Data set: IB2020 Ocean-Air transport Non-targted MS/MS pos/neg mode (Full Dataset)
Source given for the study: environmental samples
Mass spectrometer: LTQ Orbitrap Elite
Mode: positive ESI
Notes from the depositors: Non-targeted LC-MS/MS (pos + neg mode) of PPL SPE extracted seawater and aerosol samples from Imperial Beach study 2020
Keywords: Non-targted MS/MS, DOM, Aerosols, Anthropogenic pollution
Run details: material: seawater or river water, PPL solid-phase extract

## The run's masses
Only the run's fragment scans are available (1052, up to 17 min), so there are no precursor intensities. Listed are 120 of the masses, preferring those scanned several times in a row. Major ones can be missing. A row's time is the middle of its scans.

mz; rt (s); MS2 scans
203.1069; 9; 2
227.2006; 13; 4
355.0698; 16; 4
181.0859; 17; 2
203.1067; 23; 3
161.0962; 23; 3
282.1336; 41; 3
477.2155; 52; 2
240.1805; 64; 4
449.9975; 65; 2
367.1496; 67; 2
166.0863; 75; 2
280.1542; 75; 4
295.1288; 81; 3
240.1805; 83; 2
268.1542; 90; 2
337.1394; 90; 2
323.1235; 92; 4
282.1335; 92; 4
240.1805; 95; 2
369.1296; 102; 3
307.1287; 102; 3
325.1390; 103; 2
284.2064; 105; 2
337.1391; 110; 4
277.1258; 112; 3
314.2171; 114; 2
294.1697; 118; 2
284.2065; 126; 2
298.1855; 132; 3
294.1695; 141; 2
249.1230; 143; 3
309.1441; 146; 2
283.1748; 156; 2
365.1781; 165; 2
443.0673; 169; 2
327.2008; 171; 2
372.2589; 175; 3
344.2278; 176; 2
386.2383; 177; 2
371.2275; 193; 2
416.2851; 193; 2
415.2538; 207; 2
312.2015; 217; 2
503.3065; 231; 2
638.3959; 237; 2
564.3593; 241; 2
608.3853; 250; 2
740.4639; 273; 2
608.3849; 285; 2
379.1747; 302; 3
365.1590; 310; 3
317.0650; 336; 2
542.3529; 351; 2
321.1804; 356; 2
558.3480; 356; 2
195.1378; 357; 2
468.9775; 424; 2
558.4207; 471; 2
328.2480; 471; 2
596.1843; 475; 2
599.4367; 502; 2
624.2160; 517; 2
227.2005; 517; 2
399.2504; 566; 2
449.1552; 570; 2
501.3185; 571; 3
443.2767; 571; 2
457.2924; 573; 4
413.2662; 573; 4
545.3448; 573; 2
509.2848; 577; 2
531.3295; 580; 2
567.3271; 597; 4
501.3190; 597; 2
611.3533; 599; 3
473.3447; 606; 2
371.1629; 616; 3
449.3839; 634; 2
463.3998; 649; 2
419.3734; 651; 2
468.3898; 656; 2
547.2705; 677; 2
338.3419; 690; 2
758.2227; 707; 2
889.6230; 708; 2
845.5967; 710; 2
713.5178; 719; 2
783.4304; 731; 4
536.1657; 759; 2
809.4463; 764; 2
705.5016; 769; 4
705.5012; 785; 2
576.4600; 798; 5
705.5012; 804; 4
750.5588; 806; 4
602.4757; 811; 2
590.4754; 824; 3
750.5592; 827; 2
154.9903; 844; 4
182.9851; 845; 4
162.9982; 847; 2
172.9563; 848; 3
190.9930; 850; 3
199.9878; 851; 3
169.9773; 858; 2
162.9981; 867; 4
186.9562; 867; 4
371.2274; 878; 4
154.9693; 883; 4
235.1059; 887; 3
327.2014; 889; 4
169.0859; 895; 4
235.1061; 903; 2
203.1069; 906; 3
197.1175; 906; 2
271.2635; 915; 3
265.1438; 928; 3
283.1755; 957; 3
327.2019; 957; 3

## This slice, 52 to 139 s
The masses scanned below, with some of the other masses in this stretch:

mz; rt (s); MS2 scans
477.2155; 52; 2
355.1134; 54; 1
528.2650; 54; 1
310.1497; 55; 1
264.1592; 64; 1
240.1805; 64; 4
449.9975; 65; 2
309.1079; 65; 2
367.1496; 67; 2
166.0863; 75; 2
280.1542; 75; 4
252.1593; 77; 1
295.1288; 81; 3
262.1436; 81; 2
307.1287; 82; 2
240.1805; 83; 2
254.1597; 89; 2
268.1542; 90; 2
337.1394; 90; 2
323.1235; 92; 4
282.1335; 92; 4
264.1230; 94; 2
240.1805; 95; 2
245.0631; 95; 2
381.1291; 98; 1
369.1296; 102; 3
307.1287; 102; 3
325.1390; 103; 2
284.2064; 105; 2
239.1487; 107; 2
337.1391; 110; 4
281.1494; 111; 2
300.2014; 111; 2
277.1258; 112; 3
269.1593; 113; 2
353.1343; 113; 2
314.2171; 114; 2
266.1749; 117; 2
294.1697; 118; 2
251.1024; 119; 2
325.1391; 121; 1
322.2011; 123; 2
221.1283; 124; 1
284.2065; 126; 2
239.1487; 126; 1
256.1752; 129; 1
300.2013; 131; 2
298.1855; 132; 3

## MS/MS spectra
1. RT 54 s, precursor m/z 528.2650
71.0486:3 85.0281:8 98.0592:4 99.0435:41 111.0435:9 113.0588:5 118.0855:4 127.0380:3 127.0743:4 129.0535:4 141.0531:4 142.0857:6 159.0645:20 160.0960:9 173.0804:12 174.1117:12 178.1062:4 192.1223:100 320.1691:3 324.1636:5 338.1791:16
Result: Likely formula C22H41NO13 ([M+H]+, ion C22H42NO13+). Confidence 0.93. Likely class: Organooxygen compounds.
Peak assignments: 338.1791 C14H28NO8+; 324.1636 C13H26NO8+; 192.1223 C8H18NO4+; 174.1117 C8H16NO3+; 173.0804 C8H13O4+; 160.0960 C7H14NO3+; 159.0645 C7H11O4+; 142.0857 C7H12NO2+; 129.0535 C6H9O3+; 118.0855 C5H12NO2+; 113.0588 C6H9O2+; 111.0435 C6H7O2+; 99.0435 C5H7O2+; 98.0592 C5H8NO+; 85.0281 C4H5O2+

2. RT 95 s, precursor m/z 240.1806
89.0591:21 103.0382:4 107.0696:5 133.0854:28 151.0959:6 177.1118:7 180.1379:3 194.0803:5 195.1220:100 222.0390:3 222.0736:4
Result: Likely formula C10H22O5 ([M+NH4]+, ion C10H26NO5+). Confidence 0.94. Likely class: Organooxygen compounds.
Ranked candidates for C10H22O5 [M+NH4]+: 3,6,9,12-Tetraoxatetradecan-1-ol, CCOCCOCCOCCOCCO, p=0.43; other, p=0.57
Peak assignments: 195.1220 C8H19O5+ loss of C2H7N; 177.1118 C8H17O4+; 151.0959 C6H15O4+ loss of C4H11NO; 107.0696 C4H11O3+; 89.0591 C4H9O2+

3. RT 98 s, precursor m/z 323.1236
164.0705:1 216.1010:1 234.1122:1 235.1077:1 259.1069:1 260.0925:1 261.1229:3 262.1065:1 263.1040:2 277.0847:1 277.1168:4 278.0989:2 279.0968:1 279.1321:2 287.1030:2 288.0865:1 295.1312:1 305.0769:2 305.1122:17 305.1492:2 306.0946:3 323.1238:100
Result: Ion formula C15H19N2O6+; adduct and structure open. Confidence 0.99.
Peak assignments: 323.1238 precursor; 306.0946 C15H16NO6+ loss of NH3; 305.1122 C15H17N2O5+ loss of H2O; 288.0865 C15H14NO5+ loss of H2O + NH3; 287.1030 C15H15N2O4+ loss of 2 H2O; 279.1321 C14H19N2O4+ loss of CO2; 279.0968 C13H15N2O5+ loss of C2H4O; 277.1168 C14H17N2O4+ loss of CH2O2; 262.1065 C14H16NO4+ loss of CH3NO2; 261.1229 C14H17N2O3+ loss of CH2O3; 259.1069 C14H15N2O3+ loss of CH2O2 + H2O; 235.1077 C12H15N2O3+ loss of C3H4O3; 234.1122 C13H16NO3+ loss of C2H3NO3; 216.1010 C13H14NO2+; 164.0705 C9H10NO2+

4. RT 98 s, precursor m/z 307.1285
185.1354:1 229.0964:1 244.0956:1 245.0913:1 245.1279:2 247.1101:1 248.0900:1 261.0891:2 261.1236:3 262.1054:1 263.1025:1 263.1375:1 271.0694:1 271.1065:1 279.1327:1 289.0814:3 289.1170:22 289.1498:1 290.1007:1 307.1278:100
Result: Ion formula C15H19N2O5+; adduct and structure open. Confidence 0.99.
Peak assignments: 307.1278 precursor; 290.1007 C15H16NO5+ loss of NH3; 289.1170 C15H17N2O4+ loss of H2O; 279.1327 C14H19N2O4+ loss of CO; 271.1065 C15H15N2O3+ loss of 2 H2O; 263.1375 C14H19N2O3+ loss of CO2; 262.1054 C14H16NO4+ loss of CH3NO; 261.1236 C14H17N2O3+ loss of CH2O2; 245.1279 C14H17N2O2+ loss of CH2O3; 244.0956 C14H14NO3+ loss of CH5NO2

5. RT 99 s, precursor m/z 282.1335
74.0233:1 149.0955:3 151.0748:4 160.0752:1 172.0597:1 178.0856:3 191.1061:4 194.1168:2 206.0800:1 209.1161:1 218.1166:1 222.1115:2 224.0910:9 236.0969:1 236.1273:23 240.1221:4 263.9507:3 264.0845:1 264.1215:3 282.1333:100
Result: Likely formula C14H19NO5 ([M+H]+, ion C14H20NO5+). Confidence 0.93. Likely class: Carboxylic acids and derivatives.
Ranked candidates for C14H19NO5 [M+H]+: CC(=O)C=CC=C(C)C1CNC(C(=O)O)C1CC(=O)O (in silico), p=0.22; other, p=0.78
Peak assignments: 282.1333 precursor; 264.1215 C14H18NO4+ loss of H2O; 240.1221 C12H18NO4+ loss of C2H2O; 236.1273 C13H18NO3+ loss of CH2O2; 224.0910 C11H14NO4+ loss of C3H6O; 222.1115 C12H16NO3+ loss of C2H4O2; 218.1166 C13H16NO2+ loss of CH2O2 + H2O; 209.1161 C12H17O3+ loss of C2H3NO2; 194.1168 C11H16NO2+ loss of C3H4O3; 191.1061 C12H15O2+ loss of C2H5NO3; 178.0856 C10H12NO2+; 151.0748 C9H11O2+; 149.0955 C10H13O+; 74.0233 C2H4NO2+

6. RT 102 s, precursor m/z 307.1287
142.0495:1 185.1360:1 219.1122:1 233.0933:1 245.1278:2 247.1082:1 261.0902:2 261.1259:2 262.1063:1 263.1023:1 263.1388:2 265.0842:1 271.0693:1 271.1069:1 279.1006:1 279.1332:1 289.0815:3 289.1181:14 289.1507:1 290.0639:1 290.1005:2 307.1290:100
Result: Ion formula C15H19N2O5+; adduct and structure open. Confidence 0.99.
Peak assignments: 307.1290 precursor; 290.1005 C15H16NO5+ loss of NH3; 289.1181 C15H17N2O4+ loss of H2O; 279.1332 C14H19N2O4+ loss of CO; 271.1069 C15H15N2O3+ loss of 2 H2O; 263.1388 C14H19N2O3+ loss of CO2; 263.1023 C13H15N2O4+ loss of C2H4O; 262.1063 C14H16NO4+ loss of CH3NO; 245.1278 C14H17N2O2+ loss of CH2O3; 219.1122 C12H15N2O2+ loss of C3H4O3; 142.0495 C6H8NO3+

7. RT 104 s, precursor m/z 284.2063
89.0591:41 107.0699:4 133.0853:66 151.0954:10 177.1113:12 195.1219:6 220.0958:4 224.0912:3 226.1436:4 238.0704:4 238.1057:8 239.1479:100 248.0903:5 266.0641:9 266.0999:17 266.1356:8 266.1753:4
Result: Likely formula C12H26O6 ([M+NH4]+, ion C12H30NO6+). Confidence 0.92. Likely class: Organooxygen compounds.
Ranked candidates for C12H26O6 [M+NH4]+: 3,6,9,12,15-Pentaoxaheptadecan-1-ol, CCOCCOCCOCCOCCOCCO, p=0.41; other, p=0.59
Peak assignments: 239.1479 C10H23O6+ loss of C2H7N; 195.1219 C8H19O5+ loss of C4H11NO; 151.0954 C6H15O4+; 133.0853 C6H13O3+; 89.0591 C4H9O2+

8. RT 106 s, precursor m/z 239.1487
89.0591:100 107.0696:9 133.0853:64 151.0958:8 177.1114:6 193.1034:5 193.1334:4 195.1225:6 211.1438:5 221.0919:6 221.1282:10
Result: Ion formula C10H23O6+; adduct and structure open. Confidence 1.00. Likely class: Organooxygen compounds. May be an in-source fragment.
Peak assignments: 195.1225 C8H19O5+ loss of C2H4O; 177.1114 C8H17O4+ loss of C2H6O2; 151.0958 C6H15O4+ loss of C4H8O2; 133.0853 C6H13O3+; 107.0696 C4H11O3+; 89.0591 C4H9O2+

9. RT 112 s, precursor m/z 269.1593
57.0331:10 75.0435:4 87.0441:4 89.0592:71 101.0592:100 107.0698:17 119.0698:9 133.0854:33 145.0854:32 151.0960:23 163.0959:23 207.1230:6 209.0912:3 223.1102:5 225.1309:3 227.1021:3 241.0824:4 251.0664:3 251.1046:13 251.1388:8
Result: Ranked ion formulas (unconfirmed): C11H25O7+, score 0.76. If right, neutral C11H24O7, [M+H]+. Under C11H25O7+: fragment formulas: 207.1230 C9H19O5+, 163.0959 C7H15O4+, 151.0960 C6H15O4+, 145.0854 C7H13O3+, 133.0854 C6H13O3+, 119.0698 C5H11O3+, 107.0698 C4H11O3+, 101.0592 C5H9O2+, 89.0592 C4H9O2+, 87.0441 C4H7O2+, 57.0331 C3H5O+.

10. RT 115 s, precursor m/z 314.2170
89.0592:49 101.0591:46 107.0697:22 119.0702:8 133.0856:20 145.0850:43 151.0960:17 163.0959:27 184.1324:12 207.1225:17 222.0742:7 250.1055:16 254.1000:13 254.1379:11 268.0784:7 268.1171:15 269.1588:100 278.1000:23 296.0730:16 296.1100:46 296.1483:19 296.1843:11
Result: Likely formula C13H28O7 ([M+NH4]+, ion C13H32NO7+). Confidence 0.80.
Peak assignments: 269.1588 C11H25O7+ loss of C2H7N; 184.1324 C10H18NO2+; 163.0959 C7H15O4+; 151.0960 C6H15O4+; 145.0850 C7H13O3+; 133.0856 C6H13O3+; 119.0702 C5H11O3+; 107.0697 C4H11O3+; 101.0591 C5H9O2+; 89.0592 C4H9O2+

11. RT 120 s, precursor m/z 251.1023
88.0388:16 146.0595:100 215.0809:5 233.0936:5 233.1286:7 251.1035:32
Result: Likely formula C12H14N2O4 ([M+H]+, ion C12H15N2O4+). Confidence 0.80.
Ranked candidates for C12H14N2O4 [M+H]+: COC(=O)C(N)CC1(O)C(=O)Nc2ccccc21 (in silico), p=0.10; other, p=0.90
Peak assignments: 251.1035 precursor; 215.0809 C12H11N2O2+ loss of 2 H2O; 146.0595 C9H8NO+; 88.0388 C3H6NO2+

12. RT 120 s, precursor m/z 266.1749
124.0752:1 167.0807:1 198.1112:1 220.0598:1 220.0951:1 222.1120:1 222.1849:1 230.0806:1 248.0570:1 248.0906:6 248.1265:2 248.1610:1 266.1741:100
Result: Tentative composition C15H24NO3+. This scan alone may not settle the call.

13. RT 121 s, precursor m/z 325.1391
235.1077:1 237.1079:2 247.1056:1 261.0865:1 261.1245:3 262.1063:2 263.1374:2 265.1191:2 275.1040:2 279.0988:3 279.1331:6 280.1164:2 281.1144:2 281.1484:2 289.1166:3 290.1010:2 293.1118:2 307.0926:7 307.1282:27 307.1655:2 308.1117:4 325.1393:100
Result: Likely formula C15H20N2O6 ([M+H]+, ion C15H21N2O6+). Confidence 0.80.
Peak assignments: 325.1393 precursor; 308.1117 C15H18NO6+ loss of NH3; 307.1282 C15H19N2O5+ loss of H2O; 293.1118 C14H17N2O5+ loss of CH4O; 290.1010 C15H16NO5+ loss of H2O + NH3; 289.1166 C15H17N2O4+ loss of 2 H2O; 281.1484 C14H21N2O4+ loss of CO2; 280.1164 C14H18NO5+ loss of CH3NO; 279.1331 C14H19N2O4+ loss of CH2O2; 263.1374 C14H19N2O3+ loss of CH2O3; 262.1063 C14H16NO4+ loss of CH5NO2; 261.0865 C13H13N2O4+; 247.1056 C13H15N2O3+ loss of C2H6O3; 237.1079 C8H17N2O6+ loss of C7H4; 235.1077 C12H15N2O3+ loss of C3H6O3

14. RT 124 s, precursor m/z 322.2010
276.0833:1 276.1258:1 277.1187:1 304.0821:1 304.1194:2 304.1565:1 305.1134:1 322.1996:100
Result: Tentative composition C18H28NO4+. This scan alone may not settle the call.

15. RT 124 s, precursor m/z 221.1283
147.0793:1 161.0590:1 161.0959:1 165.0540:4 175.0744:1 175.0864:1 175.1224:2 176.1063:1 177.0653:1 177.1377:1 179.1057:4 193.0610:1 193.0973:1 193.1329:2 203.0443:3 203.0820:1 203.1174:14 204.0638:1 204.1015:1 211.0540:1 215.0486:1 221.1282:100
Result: Likely formula C12H16N2O2 ([M+H]+, ion C12H17N2O2+). Confidence 0.77.
Ranked candidates for C12H16N2O2 [M+H]+: 4-(5,6,7,8-tetrahydro-1,8-naphthyridin-2-yl)butanoic acid, O=C(O)CCCc1ccc2c(n1)NCCC2, p=0.15; other, p=0.85
Peak assignments: 221.1282 precursor; 203.1174 C12H15N2O+ loss of H2O; 193.1329 C11H17N2O+ loss of CO; 193.0973 C10H13N2O2+ loss of C2H4; 179.1057 C11H15O2+ loss of CH2N2; 177.0653 C9H9N2O2+ loss of C3H8; 176.1063 C11H14NO+ loss of CH3NO; 175.1224 C11H15N2+ loss of CH2O2; 175.0864 C10H11N2O+ loss of C2H6O; 175.0744 C11H11O2+ loss of CH6N2; 161.0959 C11H13O+ loss of CH4N2O; 161.0590 C10H9O2+ loss of C2H8N2; 147.0793 C10H11O+ loss of C2H6N2O

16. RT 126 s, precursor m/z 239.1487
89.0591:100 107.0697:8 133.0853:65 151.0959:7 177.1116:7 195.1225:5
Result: Ion formula C10H23O6+; adduct and structure open. May be an in-source fragment. Confidence 1.00.
Peak assignments: 195.1225 C8H19O5+ loss of C2H4O; 177.1116 C8H17O4+ loss of C2H6O2; 151.0959 C6H15O4+ loss of C4H8O2; 133.0853 C6H13O3+; 107.0697 C4H11O3+; 89.0591 C4H9O2+

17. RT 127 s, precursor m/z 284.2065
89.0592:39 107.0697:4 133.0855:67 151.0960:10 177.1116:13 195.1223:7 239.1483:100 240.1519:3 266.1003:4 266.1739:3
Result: Likely formula C12H26O6 ([M+NH4]+, ion C12H30NO6+). Confidence 0.91. Likely class: Organooxygen compounds.
Ranked candidates for C12H26O6 [M+NH4]+: 3,6,9,12,15-Pentaoxaheptadecan-1-ol, CCOCCOCCOCCOCCOCCO, p=0.52; other, p=0.48
Peak assignments: 239.1483 C10H23O6+ loss of C2H7N; 195.1223 C8H19O5+ loss of C4H11NO; 151.0960 C6H15O4+; 133.0855 C6H13O3+; 89.0592 C4H9O2+

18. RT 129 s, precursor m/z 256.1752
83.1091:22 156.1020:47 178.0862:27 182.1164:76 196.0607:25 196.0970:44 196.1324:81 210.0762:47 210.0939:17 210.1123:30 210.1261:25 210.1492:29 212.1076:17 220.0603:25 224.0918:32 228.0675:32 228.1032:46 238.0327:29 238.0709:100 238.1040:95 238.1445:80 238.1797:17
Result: Tentative composition C10H26NO6+. This ion alone may not settle the call.

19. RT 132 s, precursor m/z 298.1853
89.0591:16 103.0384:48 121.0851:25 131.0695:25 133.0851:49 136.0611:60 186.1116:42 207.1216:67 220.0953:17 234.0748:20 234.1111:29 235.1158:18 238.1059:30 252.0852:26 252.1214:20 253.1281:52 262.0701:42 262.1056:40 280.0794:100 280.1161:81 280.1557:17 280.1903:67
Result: Ion formula C12H28NO7+; adduct and structure open. This scan alone may not settle the call.

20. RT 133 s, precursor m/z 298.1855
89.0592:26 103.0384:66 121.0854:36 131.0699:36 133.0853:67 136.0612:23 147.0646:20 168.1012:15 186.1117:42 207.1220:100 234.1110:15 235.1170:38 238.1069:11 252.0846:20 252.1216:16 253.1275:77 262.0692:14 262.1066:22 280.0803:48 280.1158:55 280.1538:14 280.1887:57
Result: Ion formula C12H28NO7+; adduct and structure open. Confidence 0.96.
Peak assignments: 253.1275 C10H21O7+ loss of C2H7N; 235.1170 C10H19O6+; 207.1220 C9H19O5+ loss of C3H9NO2; 186.1117 C9H16NO3+; 168.1012 C9H14NO2+; 147.0646 C6H11O4+; 133.0853 C6H13O3+; 131.0699 C6H11O3+; 121.0854 C5H13O3+; 103.0384 C4H7O3+; 89.0592 C4H9O2+

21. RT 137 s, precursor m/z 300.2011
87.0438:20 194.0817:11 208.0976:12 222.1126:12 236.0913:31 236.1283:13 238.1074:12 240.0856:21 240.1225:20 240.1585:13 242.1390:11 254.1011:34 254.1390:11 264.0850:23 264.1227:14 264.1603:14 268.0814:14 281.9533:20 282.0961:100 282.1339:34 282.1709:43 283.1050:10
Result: Ion formula C12H30NO7+; adduct and structure open. This scan alone may not settle the call.

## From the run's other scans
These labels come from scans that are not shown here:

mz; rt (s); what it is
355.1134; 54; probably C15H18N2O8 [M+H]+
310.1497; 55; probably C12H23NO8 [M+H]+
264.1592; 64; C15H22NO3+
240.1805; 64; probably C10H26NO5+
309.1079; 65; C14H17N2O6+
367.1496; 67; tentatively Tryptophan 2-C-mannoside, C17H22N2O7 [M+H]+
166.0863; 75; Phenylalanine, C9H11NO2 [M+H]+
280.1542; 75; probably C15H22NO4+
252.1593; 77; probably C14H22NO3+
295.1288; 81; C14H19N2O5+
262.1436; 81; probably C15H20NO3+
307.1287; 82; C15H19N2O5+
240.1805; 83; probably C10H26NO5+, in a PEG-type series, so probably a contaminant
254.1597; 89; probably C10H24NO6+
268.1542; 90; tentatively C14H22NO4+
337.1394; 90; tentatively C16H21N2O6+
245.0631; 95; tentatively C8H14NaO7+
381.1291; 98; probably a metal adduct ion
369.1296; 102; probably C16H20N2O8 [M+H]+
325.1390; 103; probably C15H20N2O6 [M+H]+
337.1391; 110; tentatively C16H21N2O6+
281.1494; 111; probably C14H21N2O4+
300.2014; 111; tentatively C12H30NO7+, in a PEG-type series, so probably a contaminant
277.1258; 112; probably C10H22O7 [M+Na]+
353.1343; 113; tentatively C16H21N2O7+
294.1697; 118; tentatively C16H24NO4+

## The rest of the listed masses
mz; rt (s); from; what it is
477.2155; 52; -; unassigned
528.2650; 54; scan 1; probably C22H41NO13 [M+H]+
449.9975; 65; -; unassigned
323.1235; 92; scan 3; C15H19N2O6+
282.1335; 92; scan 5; probably C14H19NO5 [M+H]+
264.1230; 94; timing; probably [M+H-H2O]+ of the molecule that gives 282.1335 (C14H19NO5)
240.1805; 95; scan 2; probably C10H22O5 [M+NH4]+, in a PEG-type series, so probably a contaminant
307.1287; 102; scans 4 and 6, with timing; probably [M+H-H2O]+ of the molecule that gives 325.1390 (C15H20N2O6)
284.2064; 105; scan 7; probably C12H26O6 [M+NH4]+, in a PEG-type series, so probably a contaminant
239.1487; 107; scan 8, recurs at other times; C10H23O6+ (perhaps background, or a peak's tail)
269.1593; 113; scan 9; unassigned
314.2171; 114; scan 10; probably C13H28O7 [M+NH4]+
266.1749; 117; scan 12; tentatively C15H24NO3+
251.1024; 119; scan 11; probably C12H14N2O4 [M+H]+
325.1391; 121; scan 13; probably C15H20N2O6 [M+H]+
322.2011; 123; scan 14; tentatively C18H28NO4+
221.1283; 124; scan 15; probably C12H16N2O2 [M+H]+
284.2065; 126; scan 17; probably C12H26O6 [M+NH4]+, in a PEG-type series, so probably a contaminant
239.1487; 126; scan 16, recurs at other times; C10H23O6+ (perhaps background, or a peak's tail)
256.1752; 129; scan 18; tentatively C10H26NO6+, in a PEG-type series, so probably a contaminant
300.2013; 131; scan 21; probably C12H30NO7+, in a PEG-type series, so probably a contaminant
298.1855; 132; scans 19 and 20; probably C12H28NO7+

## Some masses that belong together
- At 92 s, 2 masses probably come from one molecule, C14H19NO5: 282.1335 [M+H]+ and 264.1230 [M+H-H2O]+.
- At 103 s, 2 masses probably come from one molecule, C15H20N2O6: 325.1390 [M+H]+ and 307.1287 [M+H-H2O]+.